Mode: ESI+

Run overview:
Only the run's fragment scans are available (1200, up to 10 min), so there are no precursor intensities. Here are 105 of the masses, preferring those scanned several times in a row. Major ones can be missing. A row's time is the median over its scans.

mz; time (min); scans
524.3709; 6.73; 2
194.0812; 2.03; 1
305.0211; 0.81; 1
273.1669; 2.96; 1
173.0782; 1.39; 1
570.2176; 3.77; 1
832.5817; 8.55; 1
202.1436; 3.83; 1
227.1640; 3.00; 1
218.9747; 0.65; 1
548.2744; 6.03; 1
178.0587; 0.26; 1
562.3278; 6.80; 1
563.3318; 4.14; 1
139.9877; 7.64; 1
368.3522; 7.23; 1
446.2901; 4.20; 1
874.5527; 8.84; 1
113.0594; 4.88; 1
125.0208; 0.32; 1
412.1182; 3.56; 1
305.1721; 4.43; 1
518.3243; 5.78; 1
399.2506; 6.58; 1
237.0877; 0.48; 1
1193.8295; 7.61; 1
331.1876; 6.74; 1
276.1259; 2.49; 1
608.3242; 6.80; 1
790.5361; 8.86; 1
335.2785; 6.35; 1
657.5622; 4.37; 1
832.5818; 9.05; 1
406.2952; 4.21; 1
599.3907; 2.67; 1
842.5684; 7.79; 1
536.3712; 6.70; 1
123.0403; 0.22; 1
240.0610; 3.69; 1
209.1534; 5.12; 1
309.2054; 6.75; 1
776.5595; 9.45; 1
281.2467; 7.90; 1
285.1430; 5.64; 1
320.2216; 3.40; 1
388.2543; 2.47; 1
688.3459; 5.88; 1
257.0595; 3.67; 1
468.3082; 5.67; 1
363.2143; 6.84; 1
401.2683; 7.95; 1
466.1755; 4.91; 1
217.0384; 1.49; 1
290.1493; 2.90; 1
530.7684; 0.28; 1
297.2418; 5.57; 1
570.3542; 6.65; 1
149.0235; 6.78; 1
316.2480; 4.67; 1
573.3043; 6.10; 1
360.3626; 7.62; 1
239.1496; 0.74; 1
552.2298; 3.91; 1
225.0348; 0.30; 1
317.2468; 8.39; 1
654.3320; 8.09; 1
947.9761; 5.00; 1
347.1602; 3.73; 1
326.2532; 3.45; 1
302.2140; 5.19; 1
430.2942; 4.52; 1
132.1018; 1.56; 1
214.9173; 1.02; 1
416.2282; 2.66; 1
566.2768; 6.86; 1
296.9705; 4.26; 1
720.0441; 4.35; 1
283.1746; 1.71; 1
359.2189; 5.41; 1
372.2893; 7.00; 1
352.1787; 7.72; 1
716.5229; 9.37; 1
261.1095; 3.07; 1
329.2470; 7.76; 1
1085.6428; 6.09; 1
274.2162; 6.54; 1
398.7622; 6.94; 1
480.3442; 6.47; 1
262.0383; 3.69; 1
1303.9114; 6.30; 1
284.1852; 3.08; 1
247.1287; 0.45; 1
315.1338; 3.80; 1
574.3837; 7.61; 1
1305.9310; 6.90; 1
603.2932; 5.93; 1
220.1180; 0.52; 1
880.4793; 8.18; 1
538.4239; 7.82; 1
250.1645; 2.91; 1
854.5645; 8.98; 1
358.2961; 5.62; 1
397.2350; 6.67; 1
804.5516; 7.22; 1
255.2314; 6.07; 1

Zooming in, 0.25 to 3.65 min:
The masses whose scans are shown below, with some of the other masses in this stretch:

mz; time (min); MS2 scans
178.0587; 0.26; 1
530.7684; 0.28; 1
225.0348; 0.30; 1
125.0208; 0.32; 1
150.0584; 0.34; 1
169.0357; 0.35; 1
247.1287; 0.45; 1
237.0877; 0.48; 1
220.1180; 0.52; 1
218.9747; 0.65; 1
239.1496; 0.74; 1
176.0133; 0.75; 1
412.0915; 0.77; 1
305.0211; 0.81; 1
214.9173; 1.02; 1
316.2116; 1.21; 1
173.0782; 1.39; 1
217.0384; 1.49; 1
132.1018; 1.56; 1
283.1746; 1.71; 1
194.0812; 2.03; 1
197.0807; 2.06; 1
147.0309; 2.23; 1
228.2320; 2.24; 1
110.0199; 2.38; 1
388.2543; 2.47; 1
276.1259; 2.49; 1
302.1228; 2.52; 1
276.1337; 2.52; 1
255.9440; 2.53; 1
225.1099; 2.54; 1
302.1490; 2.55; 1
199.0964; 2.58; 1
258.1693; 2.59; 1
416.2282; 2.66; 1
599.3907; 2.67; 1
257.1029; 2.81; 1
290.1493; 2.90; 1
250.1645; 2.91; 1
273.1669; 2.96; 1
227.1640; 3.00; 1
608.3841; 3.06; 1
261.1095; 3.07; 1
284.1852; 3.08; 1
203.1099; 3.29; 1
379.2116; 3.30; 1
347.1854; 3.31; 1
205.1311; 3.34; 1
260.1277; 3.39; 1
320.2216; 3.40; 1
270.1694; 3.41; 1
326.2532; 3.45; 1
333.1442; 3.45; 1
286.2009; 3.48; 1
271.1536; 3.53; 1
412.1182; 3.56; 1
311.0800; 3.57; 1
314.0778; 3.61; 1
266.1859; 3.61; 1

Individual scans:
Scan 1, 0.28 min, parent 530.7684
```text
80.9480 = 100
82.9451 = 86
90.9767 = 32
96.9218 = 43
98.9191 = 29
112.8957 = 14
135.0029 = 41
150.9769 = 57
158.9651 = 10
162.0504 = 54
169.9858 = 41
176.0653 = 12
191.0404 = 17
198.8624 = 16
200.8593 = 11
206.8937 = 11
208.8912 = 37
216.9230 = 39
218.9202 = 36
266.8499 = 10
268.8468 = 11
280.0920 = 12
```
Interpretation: Likely inorganic or metal-containing ion.

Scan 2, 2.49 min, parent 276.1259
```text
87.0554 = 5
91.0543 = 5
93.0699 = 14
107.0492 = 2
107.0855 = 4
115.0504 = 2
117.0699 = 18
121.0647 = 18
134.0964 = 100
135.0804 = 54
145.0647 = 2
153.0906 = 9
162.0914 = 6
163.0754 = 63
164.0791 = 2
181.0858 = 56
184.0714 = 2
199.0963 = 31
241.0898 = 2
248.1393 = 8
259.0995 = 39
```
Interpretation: Neutral losses: NH3 to 259.0995. Formula candidates: C12H22NO4S+ 0.72. If C12H22NO4S+: assigned product ions: 259.0995 C12H19O4S+, 199.0963 C10H15O4+, 181.0858 C10H13O3+, 163.0754 C10H11O2+, 162.0914 C10H12NO+, 153.0906 C9H13O2+, 135.0804 C9H11O+, 121.0647 C8H9O+, 117.0699 C9H9+, 107.0855 C8H11+, 93.0699 C7H9+, 91.0543 C7H7+. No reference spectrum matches.

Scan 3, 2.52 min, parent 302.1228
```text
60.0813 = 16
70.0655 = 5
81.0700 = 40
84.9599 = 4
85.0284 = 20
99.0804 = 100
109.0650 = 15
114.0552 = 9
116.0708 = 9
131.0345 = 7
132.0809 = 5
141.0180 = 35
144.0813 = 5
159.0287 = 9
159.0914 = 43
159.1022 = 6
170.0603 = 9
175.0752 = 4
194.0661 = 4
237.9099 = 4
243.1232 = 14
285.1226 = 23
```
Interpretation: Ion C13H20NO7+, likely [M+NH4]+ of C13H16O7; structure open.
Possible structures for C13H16O7 [M+NH4]+ (probability): P-cresol glucuronide, Cc1ccc(OC2OC(C(=O)O)C(O)C(O)C2O)cc1: 14%; other: 86%
Peak assignments: m/z 81.0700 C6H9+; m/z 85.0284 C4H5O2+; m/z 99.0804 C6H11O+; m/z 109.0650 C7H9O+; m/z 131.0345 C5H7O4+; m/z 141.0180 C6H5O4+; m/z 159.0287 C6H7O5+; m/z 159.1022 C8H15O3+; m/z 170.0603 C11H8NO+; m/z 243.1232 C12H19O5+ (CHNO2 lost)

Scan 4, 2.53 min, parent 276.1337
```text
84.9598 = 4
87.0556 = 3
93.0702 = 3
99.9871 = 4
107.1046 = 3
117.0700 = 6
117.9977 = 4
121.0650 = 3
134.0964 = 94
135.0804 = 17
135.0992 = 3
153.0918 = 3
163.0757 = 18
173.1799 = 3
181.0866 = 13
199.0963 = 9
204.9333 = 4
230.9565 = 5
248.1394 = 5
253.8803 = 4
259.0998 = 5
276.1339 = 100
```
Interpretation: Fragments with one fitting formula: 135.0804 C9H11O+, 134.0964 C9H12N+, 117.0700 C9H9+. Formula candidates: C14H18N3O3+ 0.50. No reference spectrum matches.

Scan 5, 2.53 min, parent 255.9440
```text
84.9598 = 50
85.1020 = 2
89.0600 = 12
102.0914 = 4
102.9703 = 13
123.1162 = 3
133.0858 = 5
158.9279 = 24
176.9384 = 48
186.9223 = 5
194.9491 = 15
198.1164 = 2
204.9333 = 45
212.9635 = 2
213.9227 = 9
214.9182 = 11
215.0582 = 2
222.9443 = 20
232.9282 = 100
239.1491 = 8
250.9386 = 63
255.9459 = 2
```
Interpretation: Likely inorganic or metal-containing ion.

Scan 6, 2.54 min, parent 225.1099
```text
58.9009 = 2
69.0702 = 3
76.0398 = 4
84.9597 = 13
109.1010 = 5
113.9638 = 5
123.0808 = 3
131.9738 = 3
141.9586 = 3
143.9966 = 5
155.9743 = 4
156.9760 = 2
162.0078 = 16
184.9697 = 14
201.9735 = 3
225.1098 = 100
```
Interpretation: Ion formula C10H18NaO4+; adduct and structure open. Another ion of the same compound would help confirm this.

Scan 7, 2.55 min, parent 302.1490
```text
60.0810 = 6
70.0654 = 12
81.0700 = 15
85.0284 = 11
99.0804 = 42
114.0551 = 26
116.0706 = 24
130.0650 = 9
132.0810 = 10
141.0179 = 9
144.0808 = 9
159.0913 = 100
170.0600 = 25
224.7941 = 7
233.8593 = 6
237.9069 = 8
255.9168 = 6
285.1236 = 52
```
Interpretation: Likely trp-pro, NC(Cc1c[nH]c2ccccc12)C(=O)N1CCCC1C(=O)O or a close isomer (C16H19N3O3, [M+H]+).
Peak assignments: m/z 60.0810 C3H10N+; m/z 70.0654 C4H8N+; m/z 81.0700 C6H9+; m/z 85.0284 C4H5O2+; m/z 99.0804 C6H11O+; m/z 114.0551 C5H8NO2+; m/z 116.0706 C5H10NO2+; m/z 130.0650 C9H8N+; m/z 132.0810 C9H10N+; m/z 144.0808 C10H10N+; m/z 159.0913 C10H11N2+; m/z 170.0600 C11H8NO+; m/z 285.1236 C16H17N2O3+ (NH3 lost)

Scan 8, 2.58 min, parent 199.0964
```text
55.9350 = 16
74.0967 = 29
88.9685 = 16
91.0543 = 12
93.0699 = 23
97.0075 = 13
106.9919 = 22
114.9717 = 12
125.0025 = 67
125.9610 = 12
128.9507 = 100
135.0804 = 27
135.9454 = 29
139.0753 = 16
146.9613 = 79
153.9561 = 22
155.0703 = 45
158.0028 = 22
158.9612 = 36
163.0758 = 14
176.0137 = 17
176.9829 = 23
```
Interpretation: Ion C10H15O4+, likely [M+H]+ of C10H14O4; structure open. Some main peaks are unassigned, so the spectrum may be mixed.

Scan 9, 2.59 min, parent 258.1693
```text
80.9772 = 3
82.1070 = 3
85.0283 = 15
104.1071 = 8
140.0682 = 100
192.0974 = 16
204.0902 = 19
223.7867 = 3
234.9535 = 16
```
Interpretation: Ion formula C13H24NO4+; adduct and structure open. This scan alone may not settle the call. Some main peaks are unassigned, so the spectrum may be mixed.

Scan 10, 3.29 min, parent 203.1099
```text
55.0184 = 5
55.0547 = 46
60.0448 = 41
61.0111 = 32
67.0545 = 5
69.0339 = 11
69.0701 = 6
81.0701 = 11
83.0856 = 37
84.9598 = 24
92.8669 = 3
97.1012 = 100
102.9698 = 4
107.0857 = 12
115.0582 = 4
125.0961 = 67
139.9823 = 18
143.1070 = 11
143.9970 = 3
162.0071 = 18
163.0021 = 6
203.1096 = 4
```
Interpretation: Ion formula C10H19O2S+; adduct and structure open.
Peak assignments: m/z 55.0184 C3H3O+; m/z 55.0547 C4H7+; m/z 61.0111 C2H5S+; m/z 67.0545 C5H7+; m/z 69.0339 C4H5O+; m/z 69.0701 C5H9+; m/z 81.0701 C6H9+; m/z 83.0856 C6H11+; m/z 97.1012 C7H13+; m/z 107.0857 C8H11+; m/z 125.0961 C8H13O+ (C2H6OS lost); m/z 143.1070 C8H15O2+ (C2H4S lost); m/z 203.1096 precursor

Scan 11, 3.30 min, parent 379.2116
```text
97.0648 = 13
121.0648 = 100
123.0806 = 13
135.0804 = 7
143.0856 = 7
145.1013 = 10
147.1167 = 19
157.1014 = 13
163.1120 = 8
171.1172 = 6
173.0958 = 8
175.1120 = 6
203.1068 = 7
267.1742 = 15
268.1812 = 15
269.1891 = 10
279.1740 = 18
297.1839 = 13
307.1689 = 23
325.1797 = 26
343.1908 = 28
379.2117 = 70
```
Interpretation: Ion C21H31O6+, likely [M+H]+ of C21H30O6; structure open.
Possible structures for C21H30O6 [M+H]+ (probability): CC12CCC(=O)C=C1CCC1C2C(O)CC2(C)C1CCC2(O)C(=O)C(O)O: 15%; 18-hydroxycortisol, CC12CCC(=O)C=C1CCC1C2C(O)CC2(CO)C1CCC2(O)C(=O)CO: 8%; CC12CCC(=O)C=C1CC(O)C1C2C(O)CC2(C)C1CCC2(O)C(=O)CO: 5%; CC12CCC(=O)C=C1CCC1C2C(O)CC23COC(O)(CO)C2(O)CCC13: 5%; CC12CCC(=O)C=C1CCC1C2C(O)CC2(C)C(O)(C(=O)CO)CCC12O: 4%; other: 63%
Peak assignments: m/z 97.0648 C6H9O+; m/z 121.0648 C8H9O+; m/z 123.0806 C8H11O+; m/z 135.0804 C9H11O+; m/z 143.0856 C11H11+; m/z 145.1013 C11H13+; m/z 147.1167 C11H15+; m/z 157.1014 C12H13+; m/z 163.1120 C11H15O+; m/z 171.1172 C13H15+; m/z 173.0958 C12H13O+; m/z 175.1120 C12H15O+; m/z 203.1068 C13H15O2+; m/z 267.1742 C19H23O+; m/z 268.1812 C19H24O+•; m/z 269.1891 C19H25O+; m/z 279.1740 C20H23O+; m/z 297.1839 C20H25O2+; m/z 307.1689 C21H23O2+; m/z 325.1797 C21H25O3+ (3 H2O lost); m/z 343.1908 C21H27O4+ (2 H2O lost); m/z 379.2117 precursor

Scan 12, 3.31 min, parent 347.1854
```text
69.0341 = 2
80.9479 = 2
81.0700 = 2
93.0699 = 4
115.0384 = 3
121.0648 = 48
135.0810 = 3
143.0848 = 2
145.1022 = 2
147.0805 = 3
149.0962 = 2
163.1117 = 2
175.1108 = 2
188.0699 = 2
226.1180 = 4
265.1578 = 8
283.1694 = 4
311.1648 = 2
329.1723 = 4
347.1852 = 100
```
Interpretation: Ion formula C20H27O5+; adduct and structure open.
Peak assignments: m/z 93.0699 C7H9+; m/z 115.0384 C5H7O3+; m/z 121.0648 C8H9O+; m/z 135.0810 C9H11O+; m/z 143.0848 C11H11+; m/z 147.0805 C10H11O+; m/z 149.0962 C10H13O+; m/z 175.1108 C12H15O+; m/z 265.1578 C19H21O+; m/z 283.1694 C19H23O2+ (CH2O2 + H2O lost); m/z 311.1648 C20H23O3+ (2 H2O lost); m/z 347.1852 precursor

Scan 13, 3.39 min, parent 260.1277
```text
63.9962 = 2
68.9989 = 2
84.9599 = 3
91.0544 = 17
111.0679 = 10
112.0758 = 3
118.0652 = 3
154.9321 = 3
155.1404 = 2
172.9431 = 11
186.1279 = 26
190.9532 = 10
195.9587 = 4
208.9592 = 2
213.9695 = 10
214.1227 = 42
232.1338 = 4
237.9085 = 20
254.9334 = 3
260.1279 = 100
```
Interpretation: Ion formula C15H18NO3+; adduct and structure open.
Peak assignments: m/z 91.0544 C7H7+; m/z 112.0758 C6H10NO+; m/z 118.0652 C8H8N+; m/z 186.1279 C13H16N+ (C2H2O3 lost); m/z 214.1227 C14H16NO+ (CH2O2 lost); m/z 232.1338 C14H18NO2+ (CO lost); m/z 260.1279 precursor

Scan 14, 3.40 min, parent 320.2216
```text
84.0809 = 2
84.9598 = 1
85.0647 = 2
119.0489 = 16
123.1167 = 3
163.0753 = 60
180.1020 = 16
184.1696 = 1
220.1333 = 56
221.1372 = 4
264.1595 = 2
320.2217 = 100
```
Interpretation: Ion C19H30NO3+, likely [M+H]+ of C19H29NO3; structure open. Likely class: Benzene and substituted derivatives.
Possible structures for C19H29NO3 [M+H]+ (probability): Cc1ccc(C(=O)OCCN2C(C)(C)CC(O)CC2(C)C)cc1 (in silico): 15%; other: 85%
Peak assignments: m/z 119.0489 C8H7O+; m/z 123.1167 C9H15+; m/z 163.0753 C10H11O2+; m/z 180.1020 C10H14NO2+; m/z 220.1333 C13H18NO2+; m/z 320.2217 precursor

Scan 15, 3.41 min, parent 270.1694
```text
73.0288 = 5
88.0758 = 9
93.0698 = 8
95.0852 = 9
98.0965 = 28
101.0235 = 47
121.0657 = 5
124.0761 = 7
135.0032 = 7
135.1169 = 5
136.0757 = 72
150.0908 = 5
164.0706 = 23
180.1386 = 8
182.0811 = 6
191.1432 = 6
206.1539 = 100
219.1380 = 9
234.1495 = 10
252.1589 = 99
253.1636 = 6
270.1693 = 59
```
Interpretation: Ion C14H24NO4+, likely [M+H]+ of C14H23NO4; structure open.
Peak assignments: m/z 73.0288 C3H5O2+; m/z 88.0758 C4H10NO+; m/z 93.0698 C7H9+; m/z 95.0852 C7H11+; m/z 98.0965 C6H12N+; m/z 101.0235 C4H5O3+; m/z 121.0657 C8H9O+; m/z 124.0761 C7H10NO+; m/z 135.1169 C10H15+; m/z 136.0757 C8H10NO+; m/z 150.0908 C9H12NO+; m/z 180.1386 C11H18NO+ (C3H6O3 lost); m/z 182.0811 C9H12NO3+ (C5H12O lost); m/z 191.1432 C13H19O+ (CH5NO3 lost); m/z 206.1539 C13H20NO+ (CH2O2 + H2O lost); m/z 234.1495 C14H20NO2+ (2 H2O lost); m/z 252.1589 C14H22NO3+ (H2O lost); m/z 270.1693 precursor

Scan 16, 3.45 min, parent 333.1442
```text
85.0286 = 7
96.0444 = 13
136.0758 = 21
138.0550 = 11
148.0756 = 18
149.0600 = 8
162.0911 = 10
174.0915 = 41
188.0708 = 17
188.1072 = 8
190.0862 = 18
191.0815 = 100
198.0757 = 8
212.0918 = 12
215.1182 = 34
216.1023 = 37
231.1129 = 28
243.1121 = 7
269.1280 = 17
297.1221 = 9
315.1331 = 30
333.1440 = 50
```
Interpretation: Ion C17H21N2O5+, likely [M+H]+ of C17H20N2O5; structure open.
Peak assignments: m/z 85.0286 C4H5O2+; m/z 96.0444 C5H6NO+; m/z 136.0758 C8H10NO+; m/z 138.0550 C7H8NO2+; m/z 148.0756 C9H10NO+; m/z 149.0600 C9H9O2+; m/z 162.0911 C10H12NO+; m/z 174.0915 C11H12NO+; m/z 188.0708 C11H10NO2+; m/z 188.1072 C12H14NO+; m/z 190.0862 C11H12NO2+; m/z 191.0815 C10H11N2O2+; m/z 198.0757 C9H12NO4+; m/z 212.0918 C10H14NO4+; m/z 215.1182 C13H15N2O+; m/z 216.1023 C13H14NO2+; m/z 231.1129 C13H15N2O2+; m/z 243.1121 C14H15N2O2+ (C3H6O3 lost); m/z 269.1280 C16H17N2O2+ (CH2O2 + H2O lost); m/z 315.1331 C17H19N2O4+ (H2O lost); m/z 333.1440 precursor

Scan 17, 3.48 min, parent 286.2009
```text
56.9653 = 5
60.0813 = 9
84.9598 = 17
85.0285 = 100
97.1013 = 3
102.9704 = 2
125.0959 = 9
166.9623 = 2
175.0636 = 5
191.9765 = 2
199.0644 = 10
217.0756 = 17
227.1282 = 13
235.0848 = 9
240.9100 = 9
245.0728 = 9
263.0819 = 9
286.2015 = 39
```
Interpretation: Level 3: CAR 8:1 | C15H27NO4 | [M+H]+.
Peak assignments: m/z 60.0813 C3H10N+; m/z 85.0285 C4H5O2+; m/z 125.0959 C8H13O+; m/z 227.1282 C12H19O4+ (C3H9N lost); m/z 286.2015 precursor

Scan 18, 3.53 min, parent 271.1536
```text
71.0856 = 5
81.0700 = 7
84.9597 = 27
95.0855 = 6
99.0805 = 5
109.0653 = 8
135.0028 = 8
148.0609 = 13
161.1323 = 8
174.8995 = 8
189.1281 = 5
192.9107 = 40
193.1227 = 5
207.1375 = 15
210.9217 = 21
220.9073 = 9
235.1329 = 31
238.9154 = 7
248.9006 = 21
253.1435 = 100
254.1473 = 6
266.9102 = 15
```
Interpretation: Ion C14H23O5+, likely [M+H]+ of C14H22O5; structure open.
Peak assignments: m/z 71.0856 C5H11+; m/z 81.0700 C6H9+; m/z 95.0855 C7H11+; m/z 99.0805 C6H11O+; m/z 109.0653 C7H9O+; m/z 161.1323 C12H17+; m/z 189.1281 C13H17O+; m/z 193.1227 C12H17O2+ (C2H6O3 lost); m/z 207.1375 C13H19O2+ (CH2O2 + H2O lost); m/z 235.1329 C14H19O3+ (2 H2O lost); m/z 253.1435 C14H21O4+ (H2O lost)

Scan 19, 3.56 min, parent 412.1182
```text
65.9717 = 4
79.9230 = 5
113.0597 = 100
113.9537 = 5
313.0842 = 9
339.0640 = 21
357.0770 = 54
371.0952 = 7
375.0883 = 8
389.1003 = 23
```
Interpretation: Fragments with one fitting formula: 113.0597 C6H9O2+. Formula candidates: C25H18NO5+ 0.59. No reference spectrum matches.

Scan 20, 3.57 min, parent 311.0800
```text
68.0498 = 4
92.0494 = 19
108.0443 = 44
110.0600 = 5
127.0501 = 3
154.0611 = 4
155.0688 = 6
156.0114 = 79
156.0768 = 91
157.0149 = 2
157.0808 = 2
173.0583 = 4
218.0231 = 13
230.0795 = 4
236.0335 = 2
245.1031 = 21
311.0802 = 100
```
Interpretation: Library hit: Sulfadimethoxine; C12H14N4O4S; [M+H]+; COc1cc(NS(=O)(=O)c2ccc(N)cc2)nc(OC)n1. The isomer Sulfadoxine (COc1ncnc(NS(=O)(=O)c2ccc(N)cc2)c1OC) fits about as well.
Peak assignments: m/z 92.0494 C6H6N+; m/z 108.0443 C6H6NO+; m/z 110.0600 C6H8NO+; m/z 127.0501 C5H7N2O2+; m/z 154.0611 C6H8N3O2+; m/z 156.0114 C6H6NO2S+; m/z 156.0768 C6H10N3O2+; m/z 218.0231 C6H8N3O4S+ (C6H7N lost); m/z 245.1031 C12H13N4O2+ (H2O2S lost); m/z 311.0802 precursor

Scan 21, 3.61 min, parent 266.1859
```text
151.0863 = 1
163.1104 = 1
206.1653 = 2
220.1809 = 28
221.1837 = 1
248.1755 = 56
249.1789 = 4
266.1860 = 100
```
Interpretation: Ion C14H24N3O2+, likely [M+H]+ of C14H23N3O2; structure open.
Peak assignments: m/z 220.1809 C13H22N3+ (CH2O2 lost); m/z 248.1755 C14H22N3O+ (H2O lost); m/z 266.1860 precursor

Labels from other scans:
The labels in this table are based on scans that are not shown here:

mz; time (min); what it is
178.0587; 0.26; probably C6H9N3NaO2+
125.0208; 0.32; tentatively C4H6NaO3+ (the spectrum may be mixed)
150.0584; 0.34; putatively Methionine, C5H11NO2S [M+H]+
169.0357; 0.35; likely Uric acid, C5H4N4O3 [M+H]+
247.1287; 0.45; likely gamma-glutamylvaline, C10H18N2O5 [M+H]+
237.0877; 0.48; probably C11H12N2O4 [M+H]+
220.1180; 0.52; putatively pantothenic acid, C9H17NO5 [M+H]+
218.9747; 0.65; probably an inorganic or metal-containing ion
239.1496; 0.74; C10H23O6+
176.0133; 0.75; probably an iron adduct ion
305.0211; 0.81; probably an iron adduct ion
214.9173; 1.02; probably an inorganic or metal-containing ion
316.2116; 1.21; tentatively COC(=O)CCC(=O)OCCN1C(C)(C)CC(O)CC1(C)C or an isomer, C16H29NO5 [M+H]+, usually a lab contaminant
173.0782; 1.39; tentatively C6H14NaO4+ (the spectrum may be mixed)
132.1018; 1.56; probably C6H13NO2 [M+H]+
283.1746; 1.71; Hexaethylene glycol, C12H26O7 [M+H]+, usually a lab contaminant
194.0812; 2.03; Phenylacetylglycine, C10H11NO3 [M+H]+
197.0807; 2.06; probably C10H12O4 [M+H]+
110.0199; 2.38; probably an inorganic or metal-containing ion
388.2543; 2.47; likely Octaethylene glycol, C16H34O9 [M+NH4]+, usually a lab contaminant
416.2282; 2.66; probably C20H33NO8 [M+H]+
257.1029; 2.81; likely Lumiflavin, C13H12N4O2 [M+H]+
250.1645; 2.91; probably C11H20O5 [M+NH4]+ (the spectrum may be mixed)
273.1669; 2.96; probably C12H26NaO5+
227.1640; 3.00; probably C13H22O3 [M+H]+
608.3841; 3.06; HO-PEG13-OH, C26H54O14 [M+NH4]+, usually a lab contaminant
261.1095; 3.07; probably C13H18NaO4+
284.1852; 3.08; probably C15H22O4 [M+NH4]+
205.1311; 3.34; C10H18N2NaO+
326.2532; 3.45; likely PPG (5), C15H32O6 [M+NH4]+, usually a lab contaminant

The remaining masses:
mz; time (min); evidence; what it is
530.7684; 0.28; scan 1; probably an inorganic or metal-containing ion
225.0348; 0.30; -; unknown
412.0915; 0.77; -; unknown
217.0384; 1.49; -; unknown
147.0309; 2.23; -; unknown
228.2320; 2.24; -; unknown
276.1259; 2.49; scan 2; unknown
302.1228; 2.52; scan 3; probably C13H16O7 [M+NH4]+
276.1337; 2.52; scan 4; unknown
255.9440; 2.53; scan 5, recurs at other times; probably an inorganic or metal-containing ion (perhaps background, or a peak's tail)
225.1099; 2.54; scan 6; probably C10H18NaO4+
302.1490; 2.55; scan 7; likely trp-pro or an isomer, C16H19N3O3 [M+H]+
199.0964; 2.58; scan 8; probably C10H14O4 [M+H]+ (the spectrum may be mixed)
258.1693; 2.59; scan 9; probably C13H24NO4+ (the spectrum may be mixed)
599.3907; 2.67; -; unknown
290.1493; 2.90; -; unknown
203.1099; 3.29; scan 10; C10H19O2S+
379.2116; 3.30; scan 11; probably C21H30O6 [M+H]+
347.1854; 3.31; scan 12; C20H27O5+
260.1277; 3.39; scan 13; C15H18NO3+
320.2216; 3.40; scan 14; probably C19H29NO3 [M+H]+
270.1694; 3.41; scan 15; probably C14H23NO4 [M+H]+
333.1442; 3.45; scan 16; probably C17H20N2O5 [M+H]+
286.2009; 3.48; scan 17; CAR 8:1, C15H27NO4 [M+H]+
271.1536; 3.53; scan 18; probably C14H22O5 [M+H]+
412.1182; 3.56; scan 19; unknown
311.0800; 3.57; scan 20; putatively Sulfadimethoxine or an isomer, C12H14N4O4S [M+H]+, often an added standard
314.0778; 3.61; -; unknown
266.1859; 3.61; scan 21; probably C14H23N3O2 [M+H]+